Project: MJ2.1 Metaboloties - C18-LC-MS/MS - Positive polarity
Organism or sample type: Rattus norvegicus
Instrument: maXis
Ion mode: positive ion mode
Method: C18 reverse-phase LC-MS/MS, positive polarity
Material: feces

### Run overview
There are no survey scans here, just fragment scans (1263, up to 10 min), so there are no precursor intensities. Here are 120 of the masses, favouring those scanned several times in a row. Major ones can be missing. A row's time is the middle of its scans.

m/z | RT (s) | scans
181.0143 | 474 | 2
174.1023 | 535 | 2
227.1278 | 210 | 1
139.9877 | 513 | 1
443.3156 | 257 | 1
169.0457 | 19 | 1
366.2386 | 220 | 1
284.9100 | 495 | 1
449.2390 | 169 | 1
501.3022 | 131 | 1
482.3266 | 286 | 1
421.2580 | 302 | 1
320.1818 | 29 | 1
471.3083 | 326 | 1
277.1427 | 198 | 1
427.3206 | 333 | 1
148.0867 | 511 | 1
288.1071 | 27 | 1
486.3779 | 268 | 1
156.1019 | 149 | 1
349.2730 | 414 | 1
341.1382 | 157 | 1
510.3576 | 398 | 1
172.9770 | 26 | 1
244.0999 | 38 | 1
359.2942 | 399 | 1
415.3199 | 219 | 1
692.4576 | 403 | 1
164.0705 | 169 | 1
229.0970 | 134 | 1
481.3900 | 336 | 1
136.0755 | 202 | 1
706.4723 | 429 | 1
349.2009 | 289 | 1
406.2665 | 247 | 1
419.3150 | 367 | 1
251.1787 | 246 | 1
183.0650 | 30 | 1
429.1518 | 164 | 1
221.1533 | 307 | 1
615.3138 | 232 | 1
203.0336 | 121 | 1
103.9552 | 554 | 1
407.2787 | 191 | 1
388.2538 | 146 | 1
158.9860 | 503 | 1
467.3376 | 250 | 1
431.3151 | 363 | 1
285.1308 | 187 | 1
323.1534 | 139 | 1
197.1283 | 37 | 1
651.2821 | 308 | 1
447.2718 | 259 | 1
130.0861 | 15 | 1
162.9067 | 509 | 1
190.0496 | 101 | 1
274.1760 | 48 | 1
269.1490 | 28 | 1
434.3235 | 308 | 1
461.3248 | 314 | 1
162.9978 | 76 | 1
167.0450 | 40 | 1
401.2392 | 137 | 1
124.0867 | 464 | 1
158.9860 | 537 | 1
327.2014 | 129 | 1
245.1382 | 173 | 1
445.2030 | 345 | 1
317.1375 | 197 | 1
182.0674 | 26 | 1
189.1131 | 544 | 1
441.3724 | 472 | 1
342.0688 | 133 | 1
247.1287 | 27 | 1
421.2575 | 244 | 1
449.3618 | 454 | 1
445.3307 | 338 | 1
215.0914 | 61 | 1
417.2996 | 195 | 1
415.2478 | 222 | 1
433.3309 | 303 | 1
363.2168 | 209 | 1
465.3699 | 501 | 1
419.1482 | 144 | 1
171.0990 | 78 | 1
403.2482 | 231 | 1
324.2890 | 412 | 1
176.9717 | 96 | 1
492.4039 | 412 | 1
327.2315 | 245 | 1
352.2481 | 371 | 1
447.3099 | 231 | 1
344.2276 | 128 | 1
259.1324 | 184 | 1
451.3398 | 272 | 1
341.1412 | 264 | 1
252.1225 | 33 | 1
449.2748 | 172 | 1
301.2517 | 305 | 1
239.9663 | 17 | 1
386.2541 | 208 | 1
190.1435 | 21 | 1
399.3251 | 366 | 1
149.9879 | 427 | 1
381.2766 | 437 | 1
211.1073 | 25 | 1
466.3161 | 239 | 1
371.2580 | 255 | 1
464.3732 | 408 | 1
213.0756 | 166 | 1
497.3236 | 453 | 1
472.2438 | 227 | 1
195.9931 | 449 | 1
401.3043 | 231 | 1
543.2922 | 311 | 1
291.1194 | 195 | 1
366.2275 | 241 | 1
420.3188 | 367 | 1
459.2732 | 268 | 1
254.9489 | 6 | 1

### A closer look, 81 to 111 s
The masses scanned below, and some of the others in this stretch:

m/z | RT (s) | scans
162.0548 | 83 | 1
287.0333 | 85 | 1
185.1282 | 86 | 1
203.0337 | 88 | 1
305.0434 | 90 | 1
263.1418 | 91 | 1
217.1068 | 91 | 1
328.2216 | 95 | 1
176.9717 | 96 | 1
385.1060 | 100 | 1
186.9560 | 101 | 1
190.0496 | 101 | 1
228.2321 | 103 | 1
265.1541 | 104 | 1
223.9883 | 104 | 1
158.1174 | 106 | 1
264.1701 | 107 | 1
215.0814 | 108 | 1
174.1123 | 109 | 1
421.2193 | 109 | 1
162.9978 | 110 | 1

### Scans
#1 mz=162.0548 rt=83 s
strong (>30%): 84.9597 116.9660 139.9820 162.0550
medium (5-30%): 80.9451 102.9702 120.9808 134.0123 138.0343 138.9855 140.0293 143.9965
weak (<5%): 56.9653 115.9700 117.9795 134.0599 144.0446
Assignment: Likely magnesium adduct ion: MgC3H12N3OS+.

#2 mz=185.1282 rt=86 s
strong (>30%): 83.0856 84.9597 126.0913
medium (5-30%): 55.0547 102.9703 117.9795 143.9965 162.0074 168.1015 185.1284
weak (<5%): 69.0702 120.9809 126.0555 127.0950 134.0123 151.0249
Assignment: Best ion formula, uncertain: C9H17N2O2+. This spectrum alone may not be enough to confirm it.
Annotated peaks: 55.0547 = C4H7+ | 69.0702 = C5H9+ | 83.0856 = C6H11+ | 126.0913 = C7H12NO+ | 168.1015 = C9H14NO2+ | 185.1284 = precursor

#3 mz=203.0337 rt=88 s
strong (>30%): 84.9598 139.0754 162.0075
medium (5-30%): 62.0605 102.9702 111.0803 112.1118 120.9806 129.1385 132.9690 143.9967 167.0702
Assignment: Likely calcium adduct ion: CaC5H11N2O4+.

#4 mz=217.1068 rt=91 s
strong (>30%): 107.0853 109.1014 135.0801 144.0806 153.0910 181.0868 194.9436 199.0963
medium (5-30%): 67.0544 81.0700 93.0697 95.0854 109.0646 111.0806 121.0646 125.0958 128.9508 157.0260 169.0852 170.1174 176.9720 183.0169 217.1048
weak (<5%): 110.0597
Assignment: Best ion formula, uncertain: C10H17O5+. Another ion of the same compound would help confirm this.
Annotated peaks: 67.0544 = C5H7+ | 81.0700 = C6H9+ | 93.0697 = C7H9+ | 95.0854 = C7H11+ | 107.0853 = C8H11+ | 109.0646 = C7H9O+ | 109.1014 = C8H13+ | 111.0806 = C7H11O+ | 121.0646 = C8H9O+ | 125.0958 = C8H13O+ | 135.0801 = C9H11O+ | 153.0910 = C9H13O2+ | 169.0852 = C9H13O3+ | 181.0868 = C10H13O3+ | 199.0963 = C10H15O4+ | 217.1048 = precursor

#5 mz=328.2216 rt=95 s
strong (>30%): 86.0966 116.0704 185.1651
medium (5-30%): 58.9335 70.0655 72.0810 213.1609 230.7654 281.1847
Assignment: Ion C16H30N3O4+, likely [M+H]+ of C16H29N3O4; structure open.
Annotated peaks: 70.0655 = C4H8N+ | 72.0810 = C4H10N+ | 86.0966 = C5H12N+ | 116.0704 = C5H10NO2+ | 185.1651 = C10H21N2O+ | 281.1847 = C15H25N2O3+
Possible structures for C16H29N3O4 [M+H]+ (probability): Ile-Val-Pro, CCC(C)C(N)C(=O)NC(C(=O)N1CCCC1C(=O)O)C(C)C 0.10 | Val-Ile-Pro, CCC(C)C(NC(=O)C(N)C(C)C)C(=O)N1CCCC1C(=O)O 0.08 | Leu-Val-Pro, CC(C)CC(N)C(=O)NC(C(=O)N1CCCC1C(=O)O)C(C)C 0.06 | Val-Leu-Pro, CC(C)CC(NC(=O)C(N)C(C)C)C(=O)N1CCCC1C(=O)O 0.04 | something else 0.72

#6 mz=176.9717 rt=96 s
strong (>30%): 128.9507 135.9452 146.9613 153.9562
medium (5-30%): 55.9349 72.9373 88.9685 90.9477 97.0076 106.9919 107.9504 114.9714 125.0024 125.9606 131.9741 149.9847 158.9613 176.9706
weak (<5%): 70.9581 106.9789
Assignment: Likely inorganic or metal-containing ion.

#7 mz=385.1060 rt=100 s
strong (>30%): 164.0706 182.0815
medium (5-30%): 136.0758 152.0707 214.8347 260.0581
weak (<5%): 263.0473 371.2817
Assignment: Formula candidates: C16H21N2O7S+ 0.74. The first would be C16H20N2O7S as [M+H]+. Under C16H21N2O7S+: fragments: 263.0473 C12H11N2O3S+, 260.0581 C10H14NO5S+, 182.0815 C9H12NO3+, 164.0706 C9H10NO2+, 152.0707 C8H10NO2+, 136.0758 C8H10NO+.

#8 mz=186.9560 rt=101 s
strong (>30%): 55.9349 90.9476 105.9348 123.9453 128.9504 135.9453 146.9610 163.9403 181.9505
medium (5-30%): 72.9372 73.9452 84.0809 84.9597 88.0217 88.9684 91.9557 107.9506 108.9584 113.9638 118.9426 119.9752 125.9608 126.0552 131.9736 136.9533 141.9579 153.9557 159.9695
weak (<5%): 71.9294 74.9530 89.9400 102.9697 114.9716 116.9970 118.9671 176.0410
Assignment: Likely inorganic or metal-containing ion.

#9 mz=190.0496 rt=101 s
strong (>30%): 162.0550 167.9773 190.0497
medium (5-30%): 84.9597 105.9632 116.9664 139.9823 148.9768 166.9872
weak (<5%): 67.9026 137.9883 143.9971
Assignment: [M+H]+ of C10H7NO3; best candidate, uncertain: Kynurenic acid, O=C(O)c1cc(=O)c2ccccc2[nH]1.
Annotated peaks: 162.0550 = C9H8NO2+ | 190.0497 = precursor
Possible structures for C10H7NO3 [M+H]+ (probability): Kynurenic acid, O=C(O)c1cc(=O)c2ccccc2[nH]1 0.53 | something else 0.47

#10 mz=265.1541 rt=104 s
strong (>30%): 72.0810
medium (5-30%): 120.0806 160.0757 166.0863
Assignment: [M+H]+ of C14H20N2O3; probably Valylphenylalanine, CC(C)C(N)C(=O)NC(Cc1ccccc1)C(=O)O or a near isomer. Likely class: Carboxylic acids and derivatives.
Annotated peaks: 72.0810 = C4H10N+ | 120.0806 = C8H10N+ | 160.0757 = C10H10NO+ | 166.0863 = C9H12NO2+
Possible structures for C14H20N2O3 [M+H]+ (probability): Valylphenylalanine, CC(C)C(N)C(=O)NC(Cc1ccccc1)C(=O)O 0.48 | something else 0.52

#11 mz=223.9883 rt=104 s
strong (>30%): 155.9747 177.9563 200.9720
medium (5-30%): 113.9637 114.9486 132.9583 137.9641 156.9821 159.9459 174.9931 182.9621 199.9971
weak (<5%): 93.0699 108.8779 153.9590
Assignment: Likely inorganic or metal-containing ion.

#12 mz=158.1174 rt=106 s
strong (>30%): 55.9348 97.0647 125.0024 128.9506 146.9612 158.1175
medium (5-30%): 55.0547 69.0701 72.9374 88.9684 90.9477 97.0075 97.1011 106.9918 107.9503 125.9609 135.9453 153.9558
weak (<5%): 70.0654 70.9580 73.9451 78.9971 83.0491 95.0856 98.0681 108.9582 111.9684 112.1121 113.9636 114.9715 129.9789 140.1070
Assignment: The ion is C8H16NO2+. Much of the strong signal is not assigned to this ion.

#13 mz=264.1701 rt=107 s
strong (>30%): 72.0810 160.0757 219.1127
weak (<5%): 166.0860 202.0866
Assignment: Ion C14H22N3O2+, likely [M+NH4]+ of C14H18N2O2; structure open.
Annotated peaks: 72.0810 = C4H10N+ | 160.0757 = C10H10NO+ | 219.1127 = C12H15N2O2+
Possible structures for C14H18N2O2 [M+NH4]+ (probability): 4-AcO-DMT, CC(=O)Oc1cccc2[nH]cc(CCN(C)C)c12 0.06 | N-[2-(5-hydroxy-1H-indol-3-yl)ethyl]-2-methylpropanamide, CC(C)C(=O)NCCc1c[nH]c2ccc(O)cc12 0.04 | something else 0.90

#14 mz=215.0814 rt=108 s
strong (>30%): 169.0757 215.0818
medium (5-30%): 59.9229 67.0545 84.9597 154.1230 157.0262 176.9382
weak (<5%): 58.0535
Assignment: Best ion formula, uncertain: C12H11N2O2+.
Annotated peaks: 67.0545 = C5H7+ | 169.0757 = C11H9N2+ | 215.0818 = precursor
Possible structures for C12H10N2O2 [M+H]+ (probability): 4,9-dihydro-3H-pyrido[3,4-b]indole-3-carboxylic acid, O=C(O)C1Cc2c([nH]c3ccccc23)C=N1 0.35 | something else 0.65

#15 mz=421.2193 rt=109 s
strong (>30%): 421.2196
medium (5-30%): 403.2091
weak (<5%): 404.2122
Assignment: Ion C21H34NaO7+, likely [M+Na]+ of C21H34O7; structure open.
Annotated peaks: 403.2091 = C21H32NaO6+ | 421.2196 = precursor

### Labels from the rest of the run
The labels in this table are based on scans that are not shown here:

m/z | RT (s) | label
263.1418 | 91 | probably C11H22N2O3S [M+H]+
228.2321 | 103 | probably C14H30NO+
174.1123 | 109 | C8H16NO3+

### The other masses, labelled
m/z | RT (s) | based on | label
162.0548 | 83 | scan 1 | probably a magnesium adduct ion
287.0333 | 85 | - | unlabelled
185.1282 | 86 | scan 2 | tentatively C9H17N2O2+
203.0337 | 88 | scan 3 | probably a calcium adduct ion
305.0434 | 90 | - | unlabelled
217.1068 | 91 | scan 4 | tentatively C10H17O5+
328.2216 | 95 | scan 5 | probably C16H29N3O4 [M+H]+
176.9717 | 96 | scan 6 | probably an inorganic or metal-containing ion
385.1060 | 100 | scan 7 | unlabelled
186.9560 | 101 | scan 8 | probably an inorganic or metal-containing ion
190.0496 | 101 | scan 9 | tentatively Kynurenic acid, C10H7NO3 [M+H]+
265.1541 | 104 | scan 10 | likely Valylphenylalanine or an isomer, C14H20N2O3 [M+H]+
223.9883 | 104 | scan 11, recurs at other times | probably an inorganic or metal-containing ion (perhaps background, or a peak's tail)
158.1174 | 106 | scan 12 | probably C8H16NO2+ (the spectrum may be mixed)
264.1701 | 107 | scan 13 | probably C14H18N2O2 [M+NH4]+
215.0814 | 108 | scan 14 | tentatively C12H11N2O2+
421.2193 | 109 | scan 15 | probably C21H34O7 [M+Na]+
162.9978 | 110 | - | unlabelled